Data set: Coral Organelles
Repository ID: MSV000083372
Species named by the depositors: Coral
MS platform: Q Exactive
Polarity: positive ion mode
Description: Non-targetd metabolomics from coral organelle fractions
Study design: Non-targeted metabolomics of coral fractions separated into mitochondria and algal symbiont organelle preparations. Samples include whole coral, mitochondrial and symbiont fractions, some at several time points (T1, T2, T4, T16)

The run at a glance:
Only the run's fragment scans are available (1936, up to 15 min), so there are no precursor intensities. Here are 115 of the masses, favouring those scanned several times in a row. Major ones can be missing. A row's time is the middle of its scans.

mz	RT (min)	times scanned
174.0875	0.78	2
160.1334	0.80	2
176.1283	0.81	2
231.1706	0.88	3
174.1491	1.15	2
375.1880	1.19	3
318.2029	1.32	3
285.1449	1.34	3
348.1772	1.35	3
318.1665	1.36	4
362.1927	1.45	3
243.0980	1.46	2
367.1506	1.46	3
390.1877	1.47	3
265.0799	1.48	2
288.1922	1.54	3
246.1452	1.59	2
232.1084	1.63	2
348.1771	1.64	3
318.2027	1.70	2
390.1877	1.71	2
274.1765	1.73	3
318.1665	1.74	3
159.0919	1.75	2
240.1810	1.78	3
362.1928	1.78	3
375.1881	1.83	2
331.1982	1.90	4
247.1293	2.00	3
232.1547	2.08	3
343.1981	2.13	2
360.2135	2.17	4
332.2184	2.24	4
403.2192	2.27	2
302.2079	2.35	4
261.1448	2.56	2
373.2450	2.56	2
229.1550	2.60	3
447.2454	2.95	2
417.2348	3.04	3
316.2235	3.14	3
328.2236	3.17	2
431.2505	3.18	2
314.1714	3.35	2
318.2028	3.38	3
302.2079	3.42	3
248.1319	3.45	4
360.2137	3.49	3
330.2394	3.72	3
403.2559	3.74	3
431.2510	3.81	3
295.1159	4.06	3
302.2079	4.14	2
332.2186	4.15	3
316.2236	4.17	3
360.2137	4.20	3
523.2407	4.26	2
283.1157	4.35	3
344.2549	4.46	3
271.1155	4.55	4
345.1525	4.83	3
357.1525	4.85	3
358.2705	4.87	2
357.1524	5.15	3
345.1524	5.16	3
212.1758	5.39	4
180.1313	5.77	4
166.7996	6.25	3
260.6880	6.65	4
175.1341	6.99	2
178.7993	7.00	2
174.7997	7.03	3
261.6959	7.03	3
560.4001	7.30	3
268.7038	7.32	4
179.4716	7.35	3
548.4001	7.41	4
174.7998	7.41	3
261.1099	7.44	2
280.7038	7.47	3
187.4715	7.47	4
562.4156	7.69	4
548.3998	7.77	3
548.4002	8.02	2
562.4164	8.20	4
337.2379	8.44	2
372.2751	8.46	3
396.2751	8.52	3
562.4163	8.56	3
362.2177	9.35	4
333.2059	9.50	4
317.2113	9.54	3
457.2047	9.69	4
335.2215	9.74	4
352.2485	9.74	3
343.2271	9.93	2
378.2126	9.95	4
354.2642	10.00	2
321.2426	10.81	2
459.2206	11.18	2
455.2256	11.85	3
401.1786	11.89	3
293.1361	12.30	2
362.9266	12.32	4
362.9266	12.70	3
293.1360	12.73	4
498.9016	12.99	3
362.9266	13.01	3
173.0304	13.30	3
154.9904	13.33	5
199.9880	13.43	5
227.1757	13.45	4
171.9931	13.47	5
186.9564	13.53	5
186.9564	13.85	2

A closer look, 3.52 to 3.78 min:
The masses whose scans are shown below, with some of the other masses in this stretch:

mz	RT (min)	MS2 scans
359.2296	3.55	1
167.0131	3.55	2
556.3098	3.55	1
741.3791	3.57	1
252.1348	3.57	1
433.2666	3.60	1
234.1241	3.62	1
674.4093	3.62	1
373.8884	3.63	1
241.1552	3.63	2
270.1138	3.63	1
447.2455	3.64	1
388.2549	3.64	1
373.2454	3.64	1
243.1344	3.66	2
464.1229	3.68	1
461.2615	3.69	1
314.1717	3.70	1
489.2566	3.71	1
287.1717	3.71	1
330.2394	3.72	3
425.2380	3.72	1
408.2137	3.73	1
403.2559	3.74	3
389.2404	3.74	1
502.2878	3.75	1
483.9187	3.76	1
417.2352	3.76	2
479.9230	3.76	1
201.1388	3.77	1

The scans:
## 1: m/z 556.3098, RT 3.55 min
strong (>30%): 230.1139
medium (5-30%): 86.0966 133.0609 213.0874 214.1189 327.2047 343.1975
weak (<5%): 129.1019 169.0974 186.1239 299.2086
C24H42N7O8+; most likely C24H41N7O8 as [M+H]+. No structure assigned. (p = 0.89). Class: Polypeptides.
Peak assignments: 343.1975 C15H27N4O5+; 299.2086 C14H27N4O3+; 230.1139 C9H16N3O4+; 214.1189 C9H16N3O3+; 213.0874 C9H13N2O4+; 186.1239 C8H16N3O2+; 133.0609 C4H9N2O3+; 86.0966 C5H12N+

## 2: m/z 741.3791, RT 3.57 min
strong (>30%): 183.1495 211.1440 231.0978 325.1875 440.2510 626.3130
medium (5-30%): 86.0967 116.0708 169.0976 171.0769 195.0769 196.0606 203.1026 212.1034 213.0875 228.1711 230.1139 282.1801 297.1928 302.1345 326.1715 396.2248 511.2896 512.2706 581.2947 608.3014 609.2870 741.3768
Best ion formula, uncertain: C32H53N8O12+. (p = 0.70).
Peak assignments: 741.3768 C32H53N8O12+ (precursor); 626.3130 C27H44N7O10+; 609.2870 C27H41N6O10+; 302.1345 C12H20N3O6+; 297.1928 C14H25N4O3+; 282.1801 C12H22N6O2+•; 231.0978 C9H15N2O5+; 230.1139 C9H16N3O4+; 228.1711 C11H22N3O2+; 213.0875 C9H13N2O4+; 212.1034 C9H14N3O3+; 211.1440 C11H19N2O2+; 203.1026 C8H15N2O4+; 196.0606 C9H10NO4+; 195.0769 C9H11N2O3+; 183.1495 C10H19N2O+; 171.0769 C7H11N2O3+; 169.0976 C8H13N2O2+; 116.0708 C5H10NO2+; 86.0967 C5H12N+

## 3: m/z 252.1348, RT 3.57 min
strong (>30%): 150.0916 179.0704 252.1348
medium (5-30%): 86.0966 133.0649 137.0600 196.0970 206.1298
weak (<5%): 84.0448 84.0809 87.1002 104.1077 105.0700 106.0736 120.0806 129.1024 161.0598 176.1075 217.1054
Best ion formula, uncertain: C12H18N3O3+. (p = 0.81).
Peak assignments: 252.1348 C12H18N3O3+ (precursor); 206.1298 C11H16N3O+; 196.0970 C10H14NO3+; 179.0704 C10H11O3+; 176.1075 C11H14NO+; 161.0598 C10H9O2+; 150.0916 C9H12NO+; 137.0600 C8H9O2+; 133.0649 C9H9O+; 129.1024 C6H13N2O+; 105.0700 C8H9+; 104.1077 C5H14NO+; 86.0966 C5H12N+; 84.0809 C5H10N+; 84.0448 C4H6NO+

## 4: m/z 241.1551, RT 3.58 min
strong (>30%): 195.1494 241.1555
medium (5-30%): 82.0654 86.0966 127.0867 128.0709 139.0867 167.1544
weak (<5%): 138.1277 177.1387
C12H21N2O3+; most likely C12H20N2O3 as [M+H]+. No structure assigned. (p = 0.95). Class: Carboxylic acids and derivatives.
Peak assignments: 241.1555 C12H21N2O3+ (precursor); 195.1494 C11H19N2O+; 167.1544 C10H19N2+; 139.0867 C7H11N2O+; 128.0709 C6H10NO2+; 127.0867 C6H11N2O+; 86.0966 C5H12N+; 82.0654 C5H8N+
Structure candidates for C12H20N2O3 [M+H]+, most likely first: CCC(C)C(NC(=O)C1=NCCCC1)C(=O)O (in silico), p=0.13; CC(C)CC(NC(=O)C1=NCCCC1)C(=O)O (in silico), p=0.05; CCC(C)C(NC(=O)C(C)=C1CNC1)C(=O)O, p=0.03; none of these, p=0.79

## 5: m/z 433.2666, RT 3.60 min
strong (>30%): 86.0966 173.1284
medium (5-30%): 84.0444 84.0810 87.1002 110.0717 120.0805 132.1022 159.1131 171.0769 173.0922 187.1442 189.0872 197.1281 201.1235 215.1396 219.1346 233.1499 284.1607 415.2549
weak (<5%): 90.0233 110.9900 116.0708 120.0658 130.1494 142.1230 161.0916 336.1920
C19H37N4O7+; most likely C19H36N4O7 as [M+H]+. No structure assigned. (p = 0.93).
Peak assignments: 415.2549 C19H35N4O6+; 336.1920 C17H26N3O4+; 284.1607 C13H22N3O4+; 233.1499 C10H21N2O4+; 219.1346 C9H19N2O4+; 215.1396 C10H19N2O3+; 201.1235 C9H17N2O3+; 197.1281 C10H17N2O2+; 189.0872 C7H13N2O4+; 187.1442 C9H19N2O2+; 173.1284 C8H17N2O2+; 173.0922 C7H13N2O3+; 171.0769 C7H11N2O3+; 159.1131 C7H15N2O2+; 132.1022 C6H14NO2+; 120.0805 C8H10N+; 116.0708 C5H10NO2+; 110.0717 C5H8N3+; 86.0966 C5H12N+; 84.0810 C5H10N+; 84.0444 C4H6NO+

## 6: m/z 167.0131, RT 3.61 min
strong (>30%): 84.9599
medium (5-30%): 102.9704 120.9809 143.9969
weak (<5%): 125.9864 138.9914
Likely inorganic or metal-containing ion. (p = 0.80)

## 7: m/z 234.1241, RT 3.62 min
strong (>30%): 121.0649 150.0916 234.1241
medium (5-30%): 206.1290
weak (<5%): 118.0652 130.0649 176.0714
C12H16N3O2+; most likely C12H15N3O2 as [M+H]+. No structure assigned. (p = 0.96).
Peak assignments: 234.1241 C12H16N3O2+ (precursor); 206.1290 C11H16N3O+; 150.0916 C9H12NO+; 121.0649 C8H9O+

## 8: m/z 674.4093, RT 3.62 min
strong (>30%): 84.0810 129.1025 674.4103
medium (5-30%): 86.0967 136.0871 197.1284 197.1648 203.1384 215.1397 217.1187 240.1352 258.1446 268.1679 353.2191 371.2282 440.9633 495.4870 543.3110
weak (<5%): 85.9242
By mass alone: 136.0871 C7H10N3+, 129.1025 C6H13N2O+, 86.0967 C5H12N+, 84.0810 C5H10N+.

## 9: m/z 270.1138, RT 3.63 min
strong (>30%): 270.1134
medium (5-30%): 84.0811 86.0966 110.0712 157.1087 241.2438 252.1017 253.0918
Best ion formula, uncertain: C11H21NNaO3S+. This ion alone may not settle the call. (p = 0.70).
Peak assignments: 270.1134 C11H21NNaO3S+ (precursor); 86.0966 C5H12N+; 84.0811 C5H10N+

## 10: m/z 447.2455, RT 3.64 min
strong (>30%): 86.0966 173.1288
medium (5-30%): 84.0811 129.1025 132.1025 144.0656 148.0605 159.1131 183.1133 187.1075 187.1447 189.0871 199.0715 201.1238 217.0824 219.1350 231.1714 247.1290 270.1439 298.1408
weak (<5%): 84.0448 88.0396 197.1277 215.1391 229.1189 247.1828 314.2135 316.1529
C19H35N4O8+; most likely C19H34N4O8 as [M+H]+. No structure assigned. (p = 0.99).
Peak assignments: 298.1408 C13H20N3O5+; 247.1290 C10H19N2O5+; 231.1714 C11H23N2O3+; 219.1350 C9H19N2O4+; 217.0824 C8H13N2O5+; 215.1391 C10H19N2O3+; 201.1238 C9H17N2O3+; 199.0715 C8H11N2O4+; 197.1277 C10H17N2O2+; 189.0871 C7H13N2O4+; 187.1447 C9H19N2O2+; 187.1075 C8H15N2O3+; 183.1133 C9H15N2O2+; 173.1288 C8H17N2O2+; 159.1131 C7H15N2O2+; 148.0605 C5H10NO4+; 144.0656 C6H10NO3+; 132.1025 C6H14NO2+; 129.1025 C6H13N2O+; 86.0966 C5H12N+; 84.0811 C5H10N+

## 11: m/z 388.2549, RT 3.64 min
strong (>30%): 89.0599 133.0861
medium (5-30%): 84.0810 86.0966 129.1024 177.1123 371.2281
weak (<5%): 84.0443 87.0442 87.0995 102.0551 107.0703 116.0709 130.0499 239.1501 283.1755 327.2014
Likely Octaethylene glycol, OCCOCCOCCOCCOCCOCCOCCOCCO (C16H34O9, [M+NH4]+). (p = 0.89). Class: Organooxygen compounds.
Peak assignments: 371.2281 C16H35O9+; 283.1755 C12H27O7+ (*OCCOCCOCCOCCOCCOCCO); 177.1123 C8H17O4+ (*CCOCCOCCOCCO); 133.0861 C6H13O3+ (*CCOCCOCCO); 89.0599 C4H9O2+ (*CCOCCO); 87.0442 C4H7O2+
Structure candidates for C16H34O9 [M+NH4]+, most likely first: Octaethylene glycol, OCCOCCOCCOCCOCCOCCOCCOCCO, p=0.89; none of these, p=0.11

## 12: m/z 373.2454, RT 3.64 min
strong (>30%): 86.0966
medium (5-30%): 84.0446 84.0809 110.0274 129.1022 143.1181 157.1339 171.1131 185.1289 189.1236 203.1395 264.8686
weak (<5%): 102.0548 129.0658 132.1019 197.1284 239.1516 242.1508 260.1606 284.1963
C17H33N4O5+; most likely C17H32N4O5 as [M+H]+. No structure assigned. (p = 0.93).
Peak assignments: 203.1395 C9H19N2O3+; 197.1284 C10H17N2O2+; 189.1236 C8H17N2O3+; 185.1289 C9H17N2O2+; 171.1131 C8H15N2O2+; 157.1339 C8H17N2O+; 143.1181 C7H15N2O+; 129.1022 C6H13N2O+; 86.0966 C5H12N+; 84.0809 C5H10N+; 84.0446 C4H6NO+

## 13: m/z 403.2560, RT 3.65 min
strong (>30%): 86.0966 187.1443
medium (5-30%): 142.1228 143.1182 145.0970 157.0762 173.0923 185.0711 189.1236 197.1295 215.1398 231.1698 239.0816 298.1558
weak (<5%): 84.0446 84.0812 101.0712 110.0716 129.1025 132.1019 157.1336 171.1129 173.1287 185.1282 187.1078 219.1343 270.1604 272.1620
C18H35N4O6+; most likely C18H34N4O6 as [M+H]+. No structure assigned. A better scan would help confirm this. (p = 0.82).
Peak assignments: 231.1698 C11H23N2O3+; 215.1398 C10H19N2O3+; 197.1295 C10H17N2O2+; 189.1236 C8H17N2O3+; 187.1443 C9H19N2O2+; 185.0711 C11H9N2O+; 173.0923 C7H13N2O3+; 171.1129 C8H15N2O2+; 157.1336 C8H17N2O+; 157.0762 C10H9N2+; 145.0970 C6H13N2O2+; 143.1182 C7H15N2O+; 142.1228 C8H16NO+; 129.1025 C6H13N2O+; 86.0966 C5H12N+; 84.0812 C5H10N+

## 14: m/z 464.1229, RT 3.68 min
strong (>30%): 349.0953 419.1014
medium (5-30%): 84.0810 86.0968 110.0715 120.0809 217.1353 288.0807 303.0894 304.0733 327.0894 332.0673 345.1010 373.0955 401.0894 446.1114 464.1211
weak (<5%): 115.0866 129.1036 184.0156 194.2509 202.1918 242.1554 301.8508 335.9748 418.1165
C21H23ClN3O7+; most likely C21H22ClN3O7 as [M+H]+. No structure assigned. (p = 0.86).
Peak assignments: 464.1211 C21H23ClN3O7+ (precursor); 446.1114 C21H21ClN3O6+; 419.1014 C20H20ClN2O6+; 418.1165 C20H21ClN3O5+; 401.0894 C20H18ClN2O5+; 373.0955 C19H18ClN2O4+; 349.0953 C17H18ClN2O4+; 345.1010 C18H18ClN2O3+; 327.0894 C18H16ClN2O2+; 304.0733 C16H15ClNO3+; 303.0894 C16H16ClN2O2+; 184.0156 C8H7ClNO2+; 120.0809 C8H10N+; 115.0866 C5H11N2O+; 110.0715 C5H8N3+; 86.0968 C5H12N+; 84.0810 C5H10N+
Structure candidates for C21H22ClN3O7 [M+H]+, most likely first: NC1Cc2cc(Cl)c(O)c(c2)Oc2ccc(cc2)CC(C(=O)O)NC(=O)C(CO)NC1=O (in silico), p=0.13; none of these, p=0.87

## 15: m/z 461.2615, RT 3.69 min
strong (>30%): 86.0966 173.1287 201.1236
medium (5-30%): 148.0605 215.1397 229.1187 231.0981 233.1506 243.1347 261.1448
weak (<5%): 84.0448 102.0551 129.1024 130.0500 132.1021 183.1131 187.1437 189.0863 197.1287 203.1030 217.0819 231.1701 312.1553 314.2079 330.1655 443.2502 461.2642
C20H37N4O8+; most likely C20H36N4O8 as [M+H]+. No structure assigned. (p = 0.98).
Peak assignments: 461.2642 C20H37N4O8+ (precursor); 261.1448 C11H21N2O5+; 243.1347 C11H19N2O4+; 233.1506 C10H21N2O4+; 231.1701 C11H23N2O3+; 231.0981 C9H15N2O5+; 229.1187 C10H17N2O4+; 215.1397 C10H19N2O3+; 203.1030 C8H15N2O4+; 201.1236 C9H17N2O3+; 183.1131 C9H15N2O2+; 173.1287 C8H17N2O2+; 148.0605 C5H10NO4+; 86.0966 C5H12N+

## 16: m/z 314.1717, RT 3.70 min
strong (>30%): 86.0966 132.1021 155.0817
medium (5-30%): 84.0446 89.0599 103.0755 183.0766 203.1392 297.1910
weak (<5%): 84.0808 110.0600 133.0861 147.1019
C14H24N3O5+; most likely C14H23N3O5 as [M+H]+. No structure assigned. (p = 0.84).
Peak assignments: 203.1392 C9H19N2O3+; 183.0766 C8H11N2O3+; 155.0817 C7H11N2O2+; 133.0861 C6H13O3+; 132.1021 C6H14NO2+; 103.0755 C5H11O2+; 89.0599 C4H9O2+; 86.0966 C5H12N+; 84.0446 C4H6NO+
Structure candidates for C14H23N3O5 [M+H]+, most likely first: CCC(C)C(NC(=O)C(C)NC(=O)C1CCC(=O)N1)C(=O)O (in silico), p=0.08; CC(C)CC(NC(=O)C(C)NC(=O)C1CCC(=O)N1)C(=O)O (in silico), p=0.03; none of these, p=0.89

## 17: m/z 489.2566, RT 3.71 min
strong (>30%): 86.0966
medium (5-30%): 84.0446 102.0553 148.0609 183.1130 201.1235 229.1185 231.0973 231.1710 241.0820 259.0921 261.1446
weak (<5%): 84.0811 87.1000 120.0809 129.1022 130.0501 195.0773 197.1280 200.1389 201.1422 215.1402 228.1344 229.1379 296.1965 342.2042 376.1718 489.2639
C21H37N4O9+; most likely C21H36N4O9 as [M+H]+. No structure assigned. (p = 0.95). Class: Polypeptides.
Peak assignments: 261.1446 C11H21N2O5+; 259.0921 C10H15N2O6+; 241.0820 C10H13N2O5+; 231.1710 C11H23N2O3+; 231.0973 C9H15N2O5+; 229.1185 C10H17N2O4+; 201.1235 C9H17N2O3+; 195.0773 C9H11N2O3+; 183.1130 C9H15N2O2+; 148.0609 C5H10NO4+; 129.1022 C6H13N2O+; 102.0553 C4H8NO2+; 86.0966 C5H12N+; 84.0446 C4H6NO+

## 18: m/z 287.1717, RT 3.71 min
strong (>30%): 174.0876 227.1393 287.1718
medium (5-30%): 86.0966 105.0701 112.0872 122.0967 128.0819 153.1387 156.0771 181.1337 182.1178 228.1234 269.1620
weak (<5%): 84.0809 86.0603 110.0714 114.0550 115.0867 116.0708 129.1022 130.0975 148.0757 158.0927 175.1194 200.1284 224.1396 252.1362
C12H23N4O4+; most likely C12H22N4O4 as [M+H]+. No structure assigned. (p = 0.95). Class: Carboxylic acids and derivatives.
Peak assignments: 287.1718 C12H23N4O4+ (precursor); 269.1620 C12H21N4O3+; 228.1234 C11H18NO4+; 227.1393 C11H19N2O3+; 224.1396 C11H18N3O2+; 200.1284 C10H18NO3+; 182.1178 C10H16NO2+; 181.1337 C10H17N2O+; 175.1194 C6H15N4O2+; 174.0876 C6H12N3O3+; 158.0927 C6H12N3O2+; 156.0771 C6H10N3O2+; 153.1387 C9H17N2+; 130.0975 C5H12N3O+; 129.1022 C6H13N2O+; 128.0819 C5H10N3O+; 122.0967 C8H12N+; 116.0708 C5H10NO2+; 114.0550 C5H8NO2+; 112.0872 C5H10N3+; 110.0714 C5H8N3+; 105.0701 C8H9+; 86.0966 C5H12N+; 86.0603 C4H8NO+; 84.0809 C5H10N+

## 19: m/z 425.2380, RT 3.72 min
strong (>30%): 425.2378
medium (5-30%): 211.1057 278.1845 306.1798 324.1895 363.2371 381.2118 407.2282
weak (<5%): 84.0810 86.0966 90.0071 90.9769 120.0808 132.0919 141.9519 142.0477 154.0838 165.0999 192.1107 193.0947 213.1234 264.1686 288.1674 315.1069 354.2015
Appears at about the same time as scan 13, and together they fit one molecule, C18H34N4O6, as [M+H]+ there and [M+Na]+ here. So this ion is probably C18H34N4NaO6+.
Peak assignments: 425.2378 C18H34N4NaO6+ (precursor); 407.2282 C18H32N4NaO5+; 381.2118 C16H30N4NaO5+; 363.2371 C17H32N4NaO3+; 324.1895 C14H27N3NaO4+; 306.1798 C14H25N3NaO3+; 278.1845 C13H25N3NaO2+; 264.1686 C12H23N3NaO2+; 213.1234 C10H17N2O3+; 211.1057 C8H16N2NaO3+; 193.0947 C8H14N2NaO2+; 192.1107 C8H15N3NaO+; 165.0999 C7H14N2NaO+; 154.0838 C6H13NNaO2+; 142.0477 C4H9NNaO3+; 86.0966 C5H12N+; 84.0810 C5H10N+

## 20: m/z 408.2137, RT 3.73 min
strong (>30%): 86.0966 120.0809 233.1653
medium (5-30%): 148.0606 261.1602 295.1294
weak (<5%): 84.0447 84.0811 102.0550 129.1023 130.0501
C20H30N3O6+; most likely C20H29N3O6 as [M+H]+. No structure assigned. (p = 1.00). Class: Polypeptides.
Peak assignments: 295.1294 C14H19N2O5+; 261.1602 C15H21N2O2+; 233.1653 C14H21N2O+; 148.0606 C5H10NO4+; 120.0809 C8H10N+; 86.0966 C5H12N+
Structure candidates for C20H29N3O6 [M+H]+, most likely first: Leu-Phe-Glu, CC(C)CC(N)C(=O)NC(Cc1ccccc1)C(=O)NC(CCC(=O)O)C(=O)O, p=0.28; Ile-Phe-Glu, CCC(C)C(N)C(=O)NC(Cc1ccccc1)C(=O)NC(CCC(=O)O)C(=O)O, p=0.17; none of these, p=0.55

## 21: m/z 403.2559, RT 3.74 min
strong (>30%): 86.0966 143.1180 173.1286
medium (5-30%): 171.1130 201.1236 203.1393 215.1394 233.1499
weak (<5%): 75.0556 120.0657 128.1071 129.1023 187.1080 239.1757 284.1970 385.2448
C18H35N4O6+; most likely C18H34N4O6 as [M+H]+. No structure assigned. (p = 0.96). Class: Polypeptides.
Peak assignments: 284.1970 C14H26N3O3+; 233.1499 C10H21N2O4+; 215.1394 C10H19N2O3+; 203.1393 C9H19N2O3+; 201.1236 C9H17N2O3+; 173.1286 C8H17N2O2+; 171.1130 C8H15N2O2+; 143.1180 C7H15N2O+; 86.0966 C5H12N+

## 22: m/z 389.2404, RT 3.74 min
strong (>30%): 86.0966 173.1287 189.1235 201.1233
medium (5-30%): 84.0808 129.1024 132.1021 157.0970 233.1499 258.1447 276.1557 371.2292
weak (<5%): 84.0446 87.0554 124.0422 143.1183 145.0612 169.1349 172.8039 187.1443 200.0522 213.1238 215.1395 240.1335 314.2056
C17H33N4O6+; most likely C17H32N4O6 as [M+H]+. No structure assigned. (p = 0.94). Class: Polypeptides.
Peak assignments: 371.2292 C17H31N4O5+; 276.1557 C11H22N3O5+; 258.1447 C11H20N3O4+; 233.1499 C10H21N2O4+; 201.1233 C9H17N2O3+; 189.1235 C8H17N2O3+; 187.1443 C9H19N2O2+; 173.1287 C8H17N2O2+; 157.0970 C7H13N2O2+; 145.0612 C5H9N2O3+; 143.1183 C7H15N2O+; 132.1021 C6H14NO2+; 129.1024 C6H13N2O+; 86.0966 C5H12N+; 84.0808 C5H10N+
Structure candidates for C17H32N4O6 [M+H]+, most likely first: CC(C)CC(NC(=O)C(N)CO)C(=O)NC(CC(C)C)C(=O)NCC(=O)O (in silico), p=0.12; CCC(C)C(NC(=O)C(N)CO)C(=O)NC(CC(C)C)C(=O)NCC(=O)O (in silico), p=0.03; none of these, p=0.85

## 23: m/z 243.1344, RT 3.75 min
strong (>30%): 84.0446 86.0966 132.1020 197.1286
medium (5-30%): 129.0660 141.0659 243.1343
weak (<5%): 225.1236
C11H19N2O4+; most likely C11H18N2O4 as [M+H]+. No structure assigned. (p = 0.83). Class: Carboxylic acids and derivatives.
Peak assignments: 243.1343 C11H19N2O4+ (precursor); 197.1286 C10H17N2O2+; 141.0659 C6H9N2O2+; 132.1020 C6H14NO2+; 129.0660 C5H9N2O2+; 86.0966 C5H12N+; 84.0446 C4H6NO+
Structure candidates for C11H18N2O4 [M+H]+, most likely first: 3-(5-butan-2-yl-3,6-dioxopiperazin-2-yl)propanoic acid, CCC(C)C1NC(=O)C(CCC(=O)O)NC1=O, p=0.07; PyroglutamylIsoleucine, CCC(C)C(NC(=O)C1CCC(=O)N1)C(=O)O, p=0.06; Pyroglutamylleucine, CC(C)CC(NC(=O)C1CCC(=O)N1)C(=O)O, p=0.05; none of these, p=0.82

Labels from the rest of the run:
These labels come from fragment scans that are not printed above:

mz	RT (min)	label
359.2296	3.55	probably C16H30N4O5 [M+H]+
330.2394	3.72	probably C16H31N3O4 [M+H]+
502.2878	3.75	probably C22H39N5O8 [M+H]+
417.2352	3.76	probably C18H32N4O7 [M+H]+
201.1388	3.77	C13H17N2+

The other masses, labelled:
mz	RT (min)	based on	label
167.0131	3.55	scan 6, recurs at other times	probably an inorganic or metal-containing ion (perhaps background, or a peak's tail)
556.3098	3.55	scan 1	probably C24H41N7O8 [M+H]+
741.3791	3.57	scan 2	tentatively C32H53N8O12+
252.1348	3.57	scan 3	tentatively C12H18N3O3+
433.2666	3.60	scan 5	probably C19H36N4O7 [M+H]+
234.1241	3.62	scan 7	probably C12H15N3O2 [M+H]+
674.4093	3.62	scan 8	unassigned
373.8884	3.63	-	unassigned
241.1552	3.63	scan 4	probably C12H20N2O3 [M+H]+
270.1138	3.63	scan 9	tentatively C11H21NNaO3S+
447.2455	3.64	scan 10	probably C19H34N4O8 [M+H]+
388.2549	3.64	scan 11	likely Octaethylene glycol, C16H34O9 [M+NH4]+, usually a lab contaminant
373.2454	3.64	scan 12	probably C17H32N4O5 [M+H]+
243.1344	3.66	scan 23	probably C11H18N2O4 [M+H]+
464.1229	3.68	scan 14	probably C21H22ClN3O7 [M+H]+
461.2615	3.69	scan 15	probably C20H36N4O8 [M+H]+
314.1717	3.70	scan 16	probably C14H23N3O5 [M+H]+
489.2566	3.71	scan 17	probably C21H36N4O9 [M+H]+
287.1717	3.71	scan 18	probably C12H22N4O4 [M+H]+
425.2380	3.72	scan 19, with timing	probably [M+Na]+ of the molecule that gives 403.2559 (C18H34N4O6)
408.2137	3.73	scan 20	probably C20H29N3O6 [M+H]+
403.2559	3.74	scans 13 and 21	probably C18H34N4O6 [M+H]+
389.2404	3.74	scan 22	probably C17H32N4O6 [M+H]+
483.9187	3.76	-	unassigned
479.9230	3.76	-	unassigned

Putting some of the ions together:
- At 3.74 min, 2 masses probably come from one molecule, C18H34N4O6: 403.2559 [M+H]+ and 425.2380 [M+Na]+.